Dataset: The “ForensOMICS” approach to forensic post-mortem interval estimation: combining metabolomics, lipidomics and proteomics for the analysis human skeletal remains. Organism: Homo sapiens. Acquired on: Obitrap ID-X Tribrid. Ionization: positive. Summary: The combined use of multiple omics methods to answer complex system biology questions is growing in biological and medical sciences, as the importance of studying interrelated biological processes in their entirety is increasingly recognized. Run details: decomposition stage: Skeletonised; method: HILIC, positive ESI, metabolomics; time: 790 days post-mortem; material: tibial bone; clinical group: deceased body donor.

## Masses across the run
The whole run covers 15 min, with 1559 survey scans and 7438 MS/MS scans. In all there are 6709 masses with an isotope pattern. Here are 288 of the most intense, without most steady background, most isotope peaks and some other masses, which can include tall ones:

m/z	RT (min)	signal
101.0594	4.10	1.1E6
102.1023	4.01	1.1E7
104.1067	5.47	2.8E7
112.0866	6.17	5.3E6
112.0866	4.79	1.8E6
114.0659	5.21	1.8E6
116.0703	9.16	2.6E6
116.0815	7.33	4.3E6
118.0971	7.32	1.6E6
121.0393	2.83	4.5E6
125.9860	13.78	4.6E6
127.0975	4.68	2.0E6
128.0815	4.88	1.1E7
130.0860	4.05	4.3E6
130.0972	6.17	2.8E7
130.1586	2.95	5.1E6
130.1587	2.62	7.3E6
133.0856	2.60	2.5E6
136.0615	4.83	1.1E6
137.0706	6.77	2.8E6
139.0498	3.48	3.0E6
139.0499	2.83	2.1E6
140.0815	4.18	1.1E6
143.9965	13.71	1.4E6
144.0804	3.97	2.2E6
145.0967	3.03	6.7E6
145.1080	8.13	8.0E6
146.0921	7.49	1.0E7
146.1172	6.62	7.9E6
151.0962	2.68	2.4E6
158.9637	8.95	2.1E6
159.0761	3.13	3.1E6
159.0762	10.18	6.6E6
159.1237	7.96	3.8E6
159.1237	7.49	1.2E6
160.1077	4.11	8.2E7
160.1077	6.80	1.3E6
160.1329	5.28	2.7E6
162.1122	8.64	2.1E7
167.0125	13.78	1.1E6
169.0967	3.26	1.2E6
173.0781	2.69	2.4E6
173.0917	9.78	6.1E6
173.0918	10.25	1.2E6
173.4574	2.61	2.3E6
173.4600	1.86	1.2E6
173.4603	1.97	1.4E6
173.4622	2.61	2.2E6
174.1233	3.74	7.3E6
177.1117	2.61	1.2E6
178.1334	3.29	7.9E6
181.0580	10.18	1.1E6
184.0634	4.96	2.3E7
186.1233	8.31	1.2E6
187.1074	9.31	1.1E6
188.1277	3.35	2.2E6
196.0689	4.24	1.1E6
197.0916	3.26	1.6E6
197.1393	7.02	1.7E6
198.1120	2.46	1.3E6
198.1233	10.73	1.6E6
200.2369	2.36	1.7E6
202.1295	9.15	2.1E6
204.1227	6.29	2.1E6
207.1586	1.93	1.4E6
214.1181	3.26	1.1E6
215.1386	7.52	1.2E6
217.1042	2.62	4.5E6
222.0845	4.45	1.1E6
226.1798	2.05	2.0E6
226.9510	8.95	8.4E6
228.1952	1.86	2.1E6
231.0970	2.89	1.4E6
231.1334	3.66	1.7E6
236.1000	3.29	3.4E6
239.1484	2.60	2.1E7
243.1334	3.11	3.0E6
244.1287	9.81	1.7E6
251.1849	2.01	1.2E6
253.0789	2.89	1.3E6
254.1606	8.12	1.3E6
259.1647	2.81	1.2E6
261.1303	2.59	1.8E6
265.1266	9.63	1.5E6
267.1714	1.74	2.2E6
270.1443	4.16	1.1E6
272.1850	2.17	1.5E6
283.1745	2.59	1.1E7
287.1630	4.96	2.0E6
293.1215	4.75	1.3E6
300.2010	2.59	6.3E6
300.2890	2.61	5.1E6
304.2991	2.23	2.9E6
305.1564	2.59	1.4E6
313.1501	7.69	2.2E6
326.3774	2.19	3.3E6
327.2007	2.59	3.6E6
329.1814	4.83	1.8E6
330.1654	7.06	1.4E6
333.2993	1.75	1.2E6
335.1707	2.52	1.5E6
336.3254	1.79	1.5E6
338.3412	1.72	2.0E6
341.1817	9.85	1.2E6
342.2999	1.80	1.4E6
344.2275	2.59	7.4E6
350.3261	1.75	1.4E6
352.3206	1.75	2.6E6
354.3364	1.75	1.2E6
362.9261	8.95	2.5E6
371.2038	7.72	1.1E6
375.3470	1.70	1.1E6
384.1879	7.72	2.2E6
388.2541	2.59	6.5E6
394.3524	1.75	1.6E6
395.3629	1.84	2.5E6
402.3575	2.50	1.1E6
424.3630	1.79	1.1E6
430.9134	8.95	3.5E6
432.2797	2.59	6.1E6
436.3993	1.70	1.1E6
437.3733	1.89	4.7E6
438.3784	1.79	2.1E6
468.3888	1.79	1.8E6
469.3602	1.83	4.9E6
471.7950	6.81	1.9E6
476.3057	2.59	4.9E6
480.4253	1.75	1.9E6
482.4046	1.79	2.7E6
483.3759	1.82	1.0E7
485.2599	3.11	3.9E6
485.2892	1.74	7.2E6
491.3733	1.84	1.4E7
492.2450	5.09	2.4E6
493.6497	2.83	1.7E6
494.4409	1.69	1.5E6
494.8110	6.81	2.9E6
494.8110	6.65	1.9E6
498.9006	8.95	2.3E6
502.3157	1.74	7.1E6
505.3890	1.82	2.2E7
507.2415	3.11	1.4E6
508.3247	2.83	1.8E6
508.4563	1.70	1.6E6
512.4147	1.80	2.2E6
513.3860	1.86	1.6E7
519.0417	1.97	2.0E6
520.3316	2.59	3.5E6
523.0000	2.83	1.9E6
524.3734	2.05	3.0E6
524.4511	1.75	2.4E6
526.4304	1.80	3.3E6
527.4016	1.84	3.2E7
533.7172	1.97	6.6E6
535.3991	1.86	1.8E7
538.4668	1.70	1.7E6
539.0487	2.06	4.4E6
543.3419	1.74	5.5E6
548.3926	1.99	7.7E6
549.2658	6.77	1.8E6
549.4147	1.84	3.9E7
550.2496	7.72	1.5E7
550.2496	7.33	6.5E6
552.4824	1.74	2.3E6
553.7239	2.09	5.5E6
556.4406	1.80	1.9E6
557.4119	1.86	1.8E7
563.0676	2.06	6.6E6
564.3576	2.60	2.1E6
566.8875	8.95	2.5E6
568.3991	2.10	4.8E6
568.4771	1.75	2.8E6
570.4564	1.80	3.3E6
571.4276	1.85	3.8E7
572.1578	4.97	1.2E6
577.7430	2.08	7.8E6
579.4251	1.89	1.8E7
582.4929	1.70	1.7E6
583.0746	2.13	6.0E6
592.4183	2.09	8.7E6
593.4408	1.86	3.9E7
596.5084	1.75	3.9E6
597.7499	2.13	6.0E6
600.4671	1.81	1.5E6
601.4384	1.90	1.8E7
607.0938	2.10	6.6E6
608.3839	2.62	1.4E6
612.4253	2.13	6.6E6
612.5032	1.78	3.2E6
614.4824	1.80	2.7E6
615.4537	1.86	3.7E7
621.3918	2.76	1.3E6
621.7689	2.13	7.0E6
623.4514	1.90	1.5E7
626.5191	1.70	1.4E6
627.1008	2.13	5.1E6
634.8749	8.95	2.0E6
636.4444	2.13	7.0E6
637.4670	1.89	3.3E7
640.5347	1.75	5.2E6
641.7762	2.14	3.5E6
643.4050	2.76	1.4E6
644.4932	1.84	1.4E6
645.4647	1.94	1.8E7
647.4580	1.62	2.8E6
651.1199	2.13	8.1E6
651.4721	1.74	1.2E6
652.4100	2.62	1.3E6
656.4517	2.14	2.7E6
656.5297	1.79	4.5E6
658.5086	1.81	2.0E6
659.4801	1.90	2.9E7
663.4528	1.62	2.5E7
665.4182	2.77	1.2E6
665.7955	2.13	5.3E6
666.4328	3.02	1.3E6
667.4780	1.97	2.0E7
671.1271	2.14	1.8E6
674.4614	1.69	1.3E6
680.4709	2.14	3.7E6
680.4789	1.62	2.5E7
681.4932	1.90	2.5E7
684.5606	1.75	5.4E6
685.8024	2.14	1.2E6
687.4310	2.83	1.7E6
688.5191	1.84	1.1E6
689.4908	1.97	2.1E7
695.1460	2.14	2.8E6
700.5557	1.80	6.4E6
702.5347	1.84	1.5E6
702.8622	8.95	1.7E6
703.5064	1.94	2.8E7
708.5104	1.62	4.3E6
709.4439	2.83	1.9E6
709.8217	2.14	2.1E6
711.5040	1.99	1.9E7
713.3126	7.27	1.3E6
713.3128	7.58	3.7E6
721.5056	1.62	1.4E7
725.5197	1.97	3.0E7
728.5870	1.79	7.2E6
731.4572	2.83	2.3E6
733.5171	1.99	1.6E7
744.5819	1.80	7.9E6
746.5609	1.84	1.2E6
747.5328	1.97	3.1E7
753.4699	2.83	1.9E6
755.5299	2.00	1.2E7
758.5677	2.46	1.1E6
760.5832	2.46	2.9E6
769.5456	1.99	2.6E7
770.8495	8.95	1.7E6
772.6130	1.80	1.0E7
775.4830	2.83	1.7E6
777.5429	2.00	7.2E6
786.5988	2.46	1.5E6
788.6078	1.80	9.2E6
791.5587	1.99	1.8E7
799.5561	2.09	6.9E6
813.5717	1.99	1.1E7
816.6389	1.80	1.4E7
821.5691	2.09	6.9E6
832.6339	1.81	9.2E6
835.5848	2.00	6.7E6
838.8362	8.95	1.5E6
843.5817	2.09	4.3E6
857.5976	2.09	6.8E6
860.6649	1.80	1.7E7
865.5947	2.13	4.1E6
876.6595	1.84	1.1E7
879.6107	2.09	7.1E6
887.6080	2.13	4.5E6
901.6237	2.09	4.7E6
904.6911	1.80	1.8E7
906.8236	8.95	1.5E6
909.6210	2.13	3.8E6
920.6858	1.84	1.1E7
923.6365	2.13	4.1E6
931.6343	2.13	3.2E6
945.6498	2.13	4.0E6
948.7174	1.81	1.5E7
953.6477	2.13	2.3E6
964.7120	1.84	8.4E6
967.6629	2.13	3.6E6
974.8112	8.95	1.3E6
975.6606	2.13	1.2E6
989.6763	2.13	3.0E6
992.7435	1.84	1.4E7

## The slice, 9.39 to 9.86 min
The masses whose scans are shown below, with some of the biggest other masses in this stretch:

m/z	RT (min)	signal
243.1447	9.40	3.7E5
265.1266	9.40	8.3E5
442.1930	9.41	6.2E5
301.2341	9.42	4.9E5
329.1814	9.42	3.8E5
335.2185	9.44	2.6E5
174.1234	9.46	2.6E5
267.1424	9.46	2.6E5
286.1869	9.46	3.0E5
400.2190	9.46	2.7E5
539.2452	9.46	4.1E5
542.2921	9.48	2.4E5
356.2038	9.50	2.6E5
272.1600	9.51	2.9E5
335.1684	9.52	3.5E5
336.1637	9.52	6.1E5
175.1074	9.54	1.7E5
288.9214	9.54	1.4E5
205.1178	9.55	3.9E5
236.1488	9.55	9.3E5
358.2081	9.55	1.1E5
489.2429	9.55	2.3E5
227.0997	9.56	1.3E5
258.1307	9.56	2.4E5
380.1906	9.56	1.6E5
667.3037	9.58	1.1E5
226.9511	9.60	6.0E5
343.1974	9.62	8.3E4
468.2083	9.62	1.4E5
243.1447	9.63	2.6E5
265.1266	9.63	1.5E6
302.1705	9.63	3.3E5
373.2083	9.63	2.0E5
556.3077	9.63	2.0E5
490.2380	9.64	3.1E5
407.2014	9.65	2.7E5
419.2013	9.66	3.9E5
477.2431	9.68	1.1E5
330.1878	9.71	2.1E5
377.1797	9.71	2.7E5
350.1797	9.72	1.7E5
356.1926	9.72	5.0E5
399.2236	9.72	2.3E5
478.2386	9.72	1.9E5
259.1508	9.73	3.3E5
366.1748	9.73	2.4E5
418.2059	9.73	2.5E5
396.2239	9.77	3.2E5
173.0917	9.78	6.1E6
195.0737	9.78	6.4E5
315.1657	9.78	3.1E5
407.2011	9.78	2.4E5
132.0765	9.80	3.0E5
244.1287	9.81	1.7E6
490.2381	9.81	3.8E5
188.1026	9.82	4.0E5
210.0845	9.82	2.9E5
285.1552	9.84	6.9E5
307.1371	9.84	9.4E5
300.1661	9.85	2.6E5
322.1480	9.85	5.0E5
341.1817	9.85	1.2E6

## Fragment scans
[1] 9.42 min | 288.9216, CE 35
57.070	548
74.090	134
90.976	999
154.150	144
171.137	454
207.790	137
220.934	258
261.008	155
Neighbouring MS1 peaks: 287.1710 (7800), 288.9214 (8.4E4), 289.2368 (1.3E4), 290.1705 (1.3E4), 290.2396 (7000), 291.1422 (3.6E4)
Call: Unassigned.

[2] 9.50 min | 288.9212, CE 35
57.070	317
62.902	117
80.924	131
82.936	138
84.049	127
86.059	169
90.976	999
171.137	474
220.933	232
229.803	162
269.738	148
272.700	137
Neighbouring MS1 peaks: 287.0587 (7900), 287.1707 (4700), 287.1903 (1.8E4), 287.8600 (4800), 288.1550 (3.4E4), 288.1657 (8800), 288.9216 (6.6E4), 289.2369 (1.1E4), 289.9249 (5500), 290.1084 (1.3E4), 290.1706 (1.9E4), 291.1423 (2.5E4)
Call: No annotation.

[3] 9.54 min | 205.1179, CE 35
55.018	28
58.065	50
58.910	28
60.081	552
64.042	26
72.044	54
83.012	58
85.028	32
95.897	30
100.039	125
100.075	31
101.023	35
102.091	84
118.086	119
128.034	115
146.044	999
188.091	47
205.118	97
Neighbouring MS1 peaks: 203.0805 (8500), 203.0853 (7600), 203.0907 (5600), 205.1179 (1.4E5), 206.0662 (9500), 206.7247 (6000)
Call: Composition C8H17N2O4+; not identified further.
Annotated peaks: 58.065 C3H8N+; 60.081 C3H10N+; 72.044 C3H6NO+; 83.012 C4H3O2+; 100.039 C4H6NO2+; 102.091 C5H12NO+; 118.086 C5H12NO2+; 128.034 C5H6NO3+; 146.044 C5H8NO4+; 188.091 C8H14NO4+; 205.118 C8H17N2O4+ precursor

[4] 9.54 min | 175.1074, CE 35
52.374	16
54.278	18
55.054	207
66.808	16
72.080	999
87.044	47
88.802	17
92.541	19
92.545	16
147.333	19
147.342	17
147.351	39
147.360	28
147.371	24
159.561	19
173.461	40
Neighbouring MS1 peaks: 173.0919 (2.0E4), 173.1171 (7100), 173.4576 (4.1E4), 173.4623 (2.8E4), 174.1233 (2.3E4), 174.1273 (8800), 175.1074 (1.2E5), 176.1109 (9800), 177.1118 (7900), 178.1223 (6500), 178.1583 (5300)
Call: Tentatively val-gly, CC(C)C(N)C(=O)NCC(=O)O or a related isomer (C7H14N2O3, [M+H]+). Likely class: Carboxylic acids and derivatives.
Annotated peaks: 55.054 C4H7+; 72.080 C4H10N+; 87.044 C4H7O2+

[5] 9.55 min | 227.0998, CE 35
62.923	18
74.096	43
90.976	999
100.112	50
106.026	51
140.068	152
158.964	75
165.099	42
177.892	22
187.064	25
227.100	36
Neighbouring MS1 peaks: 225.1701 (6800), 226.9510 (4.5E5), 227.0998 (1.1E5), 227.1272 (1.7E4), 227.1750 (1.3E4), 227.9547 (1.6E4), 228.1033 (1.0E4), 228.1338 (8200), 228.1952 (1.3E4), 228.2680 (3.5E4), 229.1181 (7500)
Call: Composition C8H16N2NaO4+; not identified further. Another ion of the same compound would help confirm this. Much of the strong signal is not assigned to this ion. The spectrum may be mixed.

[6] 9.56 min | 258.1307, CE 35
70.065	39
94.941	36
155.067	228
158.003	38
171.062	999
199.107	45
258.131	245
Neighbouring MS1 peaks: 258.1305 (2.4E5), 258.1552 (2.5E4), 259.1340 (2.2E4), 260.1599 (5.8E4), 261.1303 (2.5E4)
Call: Composition C10H21NNaO5+; not identified further.
Annotated peaks: 155.067 C6H12NaO3+; 171.062 C6H12NaO4+; 258.131 C10H21NNaO5+ precursor

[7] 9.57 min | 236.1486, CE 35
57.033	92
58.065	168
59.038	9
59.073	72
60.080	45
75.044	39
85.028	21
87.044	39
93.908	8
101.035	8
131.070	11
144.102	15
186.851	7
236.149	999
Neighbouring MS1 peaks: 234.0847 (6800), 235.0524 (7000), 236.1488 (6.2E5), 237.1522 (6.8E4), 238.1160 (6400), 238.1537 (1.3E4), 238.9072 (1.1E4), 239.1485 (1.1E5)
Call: Composition C10H22NO5+; not identified further. Likely class: Carboxylic acids and derivatives.
Annotated peaks: 57.033 C3H5O+; 58.065 C3H8N+; 60.080 C3H10N+; 75.044 C3H7O2+; 85.028 C4H5O2+; 87.044 C4H7O2+; 131.070 C6H11O3+; 144.102 C7H14NO2+; 236.149 C10H22NO5+ precursor

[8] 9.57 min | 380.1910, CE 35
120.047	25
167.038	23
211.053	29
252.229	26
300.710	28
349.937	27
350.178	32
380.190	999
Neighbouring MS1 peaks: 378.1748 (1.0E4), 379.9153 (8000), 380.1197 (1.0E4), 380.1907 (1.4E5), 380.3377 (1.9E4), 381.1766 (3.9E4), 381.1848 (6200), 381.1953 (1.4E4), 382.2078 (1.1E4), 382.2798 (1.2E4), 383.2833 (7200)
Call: Tentative composition C15H27N5NaO5+. Another ion of the same compound would help confirm this.

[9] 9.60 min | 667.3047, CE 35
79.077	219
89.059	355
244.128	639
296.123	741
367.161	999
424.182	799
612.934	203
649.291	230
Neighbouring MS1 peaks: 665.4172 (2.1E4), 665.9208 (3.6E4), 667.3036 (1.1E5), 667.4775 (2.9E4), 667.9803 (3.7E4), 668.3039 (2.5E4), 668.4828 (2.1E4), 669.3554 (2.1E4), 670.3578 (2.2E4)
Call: No confident match or formula.

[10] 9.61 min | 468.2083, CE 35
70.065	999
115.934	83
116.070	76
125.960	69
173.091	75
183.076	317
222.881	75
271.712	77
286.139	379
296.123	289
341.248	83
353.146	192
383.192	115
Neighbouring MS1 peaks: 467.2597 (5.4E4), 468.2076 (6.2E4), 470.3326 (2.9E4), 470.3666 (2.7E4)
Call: Unknown.

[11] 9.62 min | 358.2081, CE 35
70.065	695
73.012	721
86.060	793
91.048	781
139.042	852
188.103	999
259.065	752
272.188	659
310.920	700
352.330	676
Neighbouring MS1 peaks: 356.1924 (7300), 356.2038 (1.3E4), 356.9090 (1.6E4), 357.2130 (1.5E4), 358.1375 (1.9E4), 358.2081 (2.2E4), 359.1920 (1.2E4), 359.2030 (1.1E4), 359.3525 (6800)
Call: Composition C15H28N5O5+; not identified further. This scan alone may not settle the call.

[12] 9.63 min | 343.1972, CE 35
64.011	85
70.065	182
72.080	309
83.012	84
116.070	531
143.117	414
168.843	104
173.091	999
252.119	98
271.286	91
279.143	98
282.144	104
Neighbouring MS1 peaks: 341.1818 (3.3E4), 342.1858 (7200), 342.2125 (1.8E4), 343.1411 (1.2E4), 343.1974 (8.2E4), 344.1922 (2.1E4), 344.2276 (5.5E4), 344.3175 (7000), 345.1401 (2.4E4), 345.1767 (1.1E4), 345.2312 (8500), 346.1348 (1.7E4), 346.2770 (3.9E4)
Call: Ranked ion formulas (unconfirmed): C15H27N4O5+ 0.51. Top candidate: [M+H]+ of C15H26N4O5. Assuming C15H27N4O5+: assigned ions: 282.144 C13H20N3O4+, 279.143 C13H19N4O3+, 173.091 C7H13N2O3+, 143.117 C7H15N2O+, 116.070 C5H10NO2+, 83.012 C4H3O2+, 72.080 C4H10N+, 70.065 C4H8N+.

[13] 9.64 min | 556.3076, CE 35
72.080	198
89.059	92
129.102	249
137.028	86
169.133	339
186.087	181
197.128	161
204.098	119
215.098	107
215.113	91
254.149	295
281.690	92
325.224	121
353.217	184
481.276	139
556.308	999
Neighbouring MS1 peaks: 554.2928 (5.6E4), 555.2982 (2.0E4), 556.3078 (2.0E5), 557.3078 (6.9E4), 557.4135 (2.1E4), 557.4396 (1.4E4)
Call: Tentative composition C24H42N7O8+.
Annotated peaks: 72.080 C4H10N+; 89.059 C4H9O2+; 129.102 C6H13N2O+; 169.133 C9H17N2O+; 186.087 C7H12N3O3+; 197.128 C10H17N2O2+; 215.098 C4H15N4O6+; 215.113 C8H15N4O3+; 254.149 C12H20N3O3+; 325.224 C18H31NO4+•; 353.217 C17H29N4O4+; 481.276 C22H37N6O6+; 556.308 C24H42N7O8+ precursor
Structure candidates for C24H41N7O8 [M+H]+, most likely first: CC(NC(=O)C(NC(=O)CNC(=O)C1CCCN1C(=O)C(N)C(C)C)C(C)C)C(=O)NCC(=O)NCC(=O)O 0.35; none of these 0.65

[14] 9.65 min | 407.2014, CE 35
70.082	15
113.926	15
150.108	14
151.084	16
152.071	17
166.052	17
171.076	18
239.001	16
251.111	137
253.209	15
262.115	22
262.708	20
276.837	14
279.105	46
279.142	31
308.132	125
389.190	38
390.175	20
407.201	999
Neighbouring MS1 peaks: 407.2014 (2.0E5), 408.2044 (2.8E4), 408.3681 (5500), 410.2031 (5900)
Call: Losses from the precursor: NH3 to 390.175, H2O to 389.190.

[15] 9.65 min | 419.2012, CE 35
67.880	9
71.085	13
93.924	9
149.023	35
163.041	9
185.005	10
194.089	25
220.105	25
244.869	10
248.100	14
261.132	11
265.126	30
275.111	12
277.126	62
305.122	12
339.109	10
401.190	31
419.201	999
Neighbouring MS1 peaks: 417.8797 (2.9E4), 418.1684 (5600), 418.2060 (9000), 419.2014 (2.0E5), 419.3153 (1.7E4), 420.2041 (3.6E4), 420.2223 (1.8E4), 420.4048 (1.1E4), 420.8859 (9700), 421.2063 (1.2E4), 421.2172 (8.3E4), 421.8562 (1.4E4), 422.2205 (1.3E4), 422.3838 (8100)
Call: Tentative composition C17H28N6NaO5+.
Annotated peaks: 71.085 C5H11+; 149.023 C8H5O3+; 194.089 C7H13N3NaO2+; 220.105 C9H15N3NaO2+; 261.132 C13H20NNaO3+•; 265.126 C10H18N4NaO3+; 275.111 C11H16N4NaO3+; 277.126 C11H18N4NaO3+; 305.122 C14H20NNaO5+•; 401.190 C17H26N6NaO4+; 419.201 C17H28N6NaO5+ precursor
Structure candidates for C17H28N6O5 [M+Na]+, most likely first: CC(NC(=O)C1CCCN1C(=O)CN)C(=O)NCC(=O)N1CCCC1C(N)=O 0.43; none of these 0.57

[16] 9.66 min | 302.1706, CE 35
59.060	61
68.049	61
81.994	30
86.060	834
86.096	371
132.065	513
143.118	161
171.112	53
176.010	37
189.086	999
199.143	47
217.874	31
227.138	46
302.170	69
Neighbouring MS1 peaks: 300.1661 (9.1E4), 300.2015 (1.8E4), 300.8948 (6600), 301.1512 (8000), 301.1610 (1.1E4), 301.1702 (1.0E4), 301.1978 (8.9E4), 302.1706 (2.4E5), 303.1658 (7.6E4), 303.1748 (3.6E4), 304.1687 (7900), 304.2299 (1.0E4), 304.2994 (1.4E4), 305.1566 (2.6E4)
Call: Likely formula C13H23N3O5 ([M+H]+, ion C13H24N3O5+). Likely class: Carboxylic acids and derivatives.
Annotated peaks: 59.060 C2H7N2+; 68.049 C4H6N+; 86.060 C4H8NO+; 86.096 C5H12N+; 132.065 C5H10NO3+; 143.118 C7H15N2O+; 171.112 C8H15N2O2+; 189.086 C7H13N2O4+; 199.143 C10H19N2O2+; 227.138 C11H19N2O3+; 302.170 C13H24N3O5+ precursor
Structure candidates for C13H23N3O5 [M+H]+, most likely first: CCC(C)C(N)C(=O)NCC(=O)N1CC(O)CC1C(=O)O (in silico) 0.07; CC(C)CC(N)C(=O)NCC(=O)N1CC(O)CC1C(=O)O (in silico) 0.07; none of these 0.86

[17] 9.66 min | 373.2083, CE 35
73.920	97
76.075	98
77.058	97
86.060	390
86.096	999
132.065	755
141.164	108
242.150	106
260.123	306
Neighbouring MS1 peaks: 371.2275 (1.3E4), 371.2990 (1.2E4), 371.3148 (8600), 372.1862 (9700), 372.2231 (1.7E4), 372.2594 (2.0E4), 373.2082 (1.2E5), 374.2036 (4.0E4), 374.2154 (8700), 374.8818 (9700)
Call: Likely formula C16H28N4O6 ([M+H]+, ion C16H29N4O6+).
Annotated peaks: 76.075 C3H10NO+; 86.060 C4H8NO+; 86.096 C5H12N+; 132.065 C5H10NO3+; 141.164 C10H21+; 242.150 C11H20N3O3+; 260.123 C10H18N3O5+
Structure candidates for C16H28N4O6 [M+H]+, most likely first: CC(C)CC(NC(=O)CNC(=O)C(C)N)C(=O)N1CC(O)CC1C(=O)O (in silico) 0.18; none of these 0.82

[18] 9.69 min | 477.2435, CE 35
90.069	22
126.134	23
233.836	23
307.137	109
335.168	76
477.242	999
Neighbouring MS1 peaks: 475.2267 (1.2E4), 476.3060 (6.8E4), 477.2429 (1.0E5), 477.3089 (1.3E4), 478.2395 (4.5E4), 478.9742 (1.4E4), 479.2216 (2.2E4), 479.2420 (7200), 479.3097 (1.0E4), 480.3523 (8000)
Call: Not annotated.

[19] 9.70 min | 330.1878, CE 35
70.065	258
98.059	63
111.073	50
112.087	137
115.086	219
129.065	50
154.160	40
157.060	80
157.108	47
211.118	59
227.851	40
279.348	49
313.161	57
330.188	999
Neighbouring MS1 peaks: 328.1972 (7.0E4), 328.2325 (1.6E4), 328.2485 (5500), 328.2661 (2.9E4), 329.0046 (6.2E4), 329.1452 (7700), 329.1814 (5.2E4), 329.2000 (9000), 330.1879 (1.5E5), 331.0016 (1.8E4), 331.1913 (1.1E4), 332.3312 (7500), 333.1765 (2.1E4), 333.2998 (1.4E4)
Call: Likely formula C12H23N7O4 ([M+H]+, ion C12H24N7O4+).
Annotated peaks: 70.065 C4H8N+; 98.059 C5H8NO+; 112.087 C5H10N3+; 115.086 C5H11N2O+; 129.065 C5H9N2O2+; 157.060 C6H9N2O3+; 157.108 C6H13N4O+; 211.118 C9H15N4O2+; 313.161 C12H21N6O4+; 330.188 C12H24N7O4+ precursor

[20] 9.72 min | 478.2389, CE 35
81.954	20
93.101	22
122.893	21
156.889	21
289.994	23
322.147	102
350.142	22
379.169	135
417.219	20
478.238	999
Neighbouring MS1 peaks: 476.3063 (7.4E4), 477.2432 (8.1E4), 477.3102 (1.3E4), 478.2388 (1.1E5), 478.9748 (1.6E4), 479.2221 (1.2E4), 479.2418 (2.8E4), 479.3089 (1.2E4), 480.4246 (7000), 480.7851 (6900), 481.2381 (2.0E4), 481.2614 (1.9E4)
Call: Ranked ion formulas (unconfirmed): C20H36N3O10+ 0.12.

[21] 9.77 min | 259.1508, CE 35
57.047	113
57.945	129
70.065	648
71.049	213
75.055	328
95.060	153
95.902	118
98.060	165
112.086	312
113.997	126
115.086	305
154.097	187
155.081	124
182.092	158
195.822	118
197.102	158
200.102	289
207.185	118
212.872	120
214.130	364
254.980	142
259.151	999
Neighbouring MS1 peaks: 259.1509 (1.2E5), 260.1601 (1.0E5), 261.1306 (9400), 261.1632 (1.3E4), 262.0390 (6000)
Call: Likely formula C9H18N6O3 ([M+H]+, ion C9H19N6O3+). Likely class: Carboxylic acids and derivatives.
Annotated peaks: 70.065 C4H8N+; 71.049 C4H7O+; 75.055 C2H7N2O+; 95.060 C5H7N2+; 98.060 C5H8NO+; 112.086 C5H10N3+; 115.086 C5H11N2O+; 154.097 C7H12N3O+; 155.081 C7H11N2O2+; 182.092 C8H12N3O2+; 197.102 C8H13N4O2+; 200.102 C8H14N3O3+; 214.130 C8H16N5O2+; 259.151 C9H19N6O3+ precursor
Structure candidates for C9H18N6O3 [M+H]+, most likely first: NC(=O)C(CCCN=C(N)N)NC(=O)CNC=O 0.16; NC(=O)CNC(=O)C(CCCN=C(N)N)NC=O (in silico) 0.14; NCC(=O)NC(CCCN=C(N)N)C(=O)NC=O (in silico) 0.03; none of these 0.67

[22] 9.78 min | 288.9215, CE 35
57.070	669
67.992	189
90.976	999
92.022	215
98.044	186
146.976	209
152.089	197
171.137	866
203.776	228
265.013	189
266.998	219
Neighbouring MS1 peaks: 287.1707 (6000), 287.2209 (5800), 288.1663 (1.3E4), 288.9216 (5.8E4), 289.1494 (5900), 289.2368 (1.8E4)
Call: Not annotated.

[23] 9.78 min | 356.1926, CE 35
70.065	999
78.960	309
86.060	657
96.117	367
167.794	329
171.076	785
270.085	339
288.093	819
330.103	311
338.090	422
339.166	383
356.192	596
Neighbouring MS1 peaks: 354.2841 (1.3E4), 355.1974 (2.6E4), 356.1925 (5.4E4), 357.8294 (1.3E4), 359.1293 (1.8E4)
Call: Tentative composition C15H26N5O5+. This scan alone may not settle the call.

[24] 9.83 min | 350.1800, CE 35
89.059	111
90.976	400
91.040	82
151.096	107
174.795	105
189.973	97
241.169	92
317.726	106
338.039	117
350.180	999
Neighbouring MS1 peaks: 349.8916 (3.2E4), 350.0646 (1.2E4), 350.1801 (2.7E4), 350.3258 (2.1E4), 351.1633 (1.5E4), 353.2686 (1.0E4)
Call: Tentative composition C14H25N5NaO4+. Another ion of the same compound would help confirm this. The spectrum may be mixed.

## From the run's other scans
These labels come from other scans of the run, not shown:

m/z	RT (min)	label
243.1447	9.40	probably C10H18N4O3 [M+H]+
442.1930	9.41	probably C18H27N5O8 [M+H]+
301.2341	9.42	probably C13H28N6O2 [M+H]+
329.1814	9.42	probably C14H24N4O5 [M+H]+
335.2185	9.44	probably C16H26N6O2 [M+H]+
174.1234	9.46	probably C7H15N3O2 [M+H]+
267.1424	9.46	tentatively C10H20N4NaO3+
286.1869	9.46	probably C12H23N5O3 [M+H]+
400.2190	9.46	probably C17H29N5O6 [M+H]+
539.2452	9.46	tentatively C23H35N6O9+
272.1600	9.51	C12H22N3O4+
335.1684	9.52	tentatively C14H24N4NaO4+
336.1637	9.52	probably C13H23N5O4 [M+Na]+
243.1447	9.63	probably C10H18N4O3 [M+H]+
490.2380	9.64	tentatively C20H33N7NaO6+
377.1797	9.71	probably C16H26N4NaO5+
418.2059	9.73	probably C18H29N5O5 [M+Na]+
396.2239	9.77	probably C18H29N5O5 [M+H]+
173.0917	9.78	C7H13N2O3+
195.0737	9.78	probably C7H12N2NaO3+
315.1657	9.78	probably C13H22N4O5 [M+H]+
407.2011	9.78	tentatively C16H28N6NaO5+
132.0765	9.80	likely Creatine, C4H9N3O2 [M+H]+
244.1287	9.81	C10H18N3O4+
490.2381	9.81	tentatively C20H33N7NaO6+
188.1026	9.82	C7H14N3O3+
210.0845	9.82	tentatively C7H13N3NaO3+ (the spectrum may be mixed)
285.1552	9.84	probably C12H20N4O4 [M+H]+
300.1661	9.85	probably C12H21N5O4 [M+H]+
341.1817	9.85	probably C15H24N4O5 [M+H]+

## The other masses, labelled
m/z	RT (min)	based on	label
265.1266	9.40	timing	probably [M+Na]+ of the molecule that gives 243.1447 (C10H18N4O3)
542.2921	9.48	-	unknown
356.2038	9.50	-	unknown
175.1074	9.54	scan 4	tentatively val-gly or an isomer, C7H14N2O3 [M+H]+
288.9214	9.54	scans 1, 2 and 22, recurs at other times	unknown (perhaps background, or a peak's tail)
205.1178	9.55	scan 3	C8H17N2O4+
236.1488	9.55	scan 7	C10H22NO5+
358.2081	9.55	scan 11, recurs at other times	probably C15H28N5O5+ (perhaps background, or a peak's tail)
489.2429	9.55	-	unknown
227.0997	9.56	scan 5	probably C8H16N2NaO4+ (the spectrum may be mixed)
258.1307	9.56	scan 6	C10H21NNaO5+
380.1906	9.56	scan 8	tentatively C15H27N5NaO5+
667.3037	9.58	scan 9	unknown
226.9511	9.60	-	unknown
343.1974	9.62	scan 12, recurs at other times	unknown (perhaps background, or a peak's tail)
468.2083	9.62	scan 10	unknown
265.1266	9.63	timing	probably [M+Na]+ of the molecule that gives 243.1447 (C10H18N4O3)
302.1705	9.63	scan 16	probably C13H23N3O5 [M+H]+
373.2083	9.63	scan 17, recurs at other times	probably C16H28N4O6 [M+H]+ (perhaps background, or a peak's tail)
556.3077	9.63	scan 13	tentatively C24H42N7O8+
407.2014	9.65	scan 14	unknown
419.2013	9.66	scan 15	tentatively C17H28N6NaO5+
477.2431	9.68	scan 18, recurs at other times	unknown (perhaps background, or a peak's tail)
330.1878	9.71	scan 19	probably C12H23N7O4 [M+H]+
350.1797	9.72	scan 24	tentatively C14H25N5NaO4+ (the spectrum may be mixed)
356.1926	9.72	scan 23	tentatively C15H26N5O5+
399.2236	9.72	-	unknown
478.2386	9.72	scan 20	unknown
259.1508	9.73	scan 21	probably C9H18N6O3 [M+H]+
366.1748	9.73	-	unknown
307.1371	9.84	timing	probably [M+Na]+ of the molecule that gives 285.1552 (C12H20N4O4)
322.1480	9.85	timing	probably [M+Na]+ of the molecule that gives 300.1661 (C12H21N5O4)

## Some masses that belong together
- At 9.40 min, 2 masses probably come from one molecule, C10H18N4O3: 243.1447 [M+H]+ and 265.1266 [M+Na]+.
- At 9.63 min, 2 masses probably come from one molecule, C10H18N4O3: 243.1447 [M+H]+ and 265.1266 [M+Na]+.
- At 9.84 min, 2 masses probably come from one molecule, C12H20N4O4: 285.1552 [M+H]+ and 307.1371 [M+Na]+.
- At 9.85 min, 2 masses probably come from one molecule, C12H21N5O4: 300.1661 [M+H]+ and 322.1480 [M+Na]+.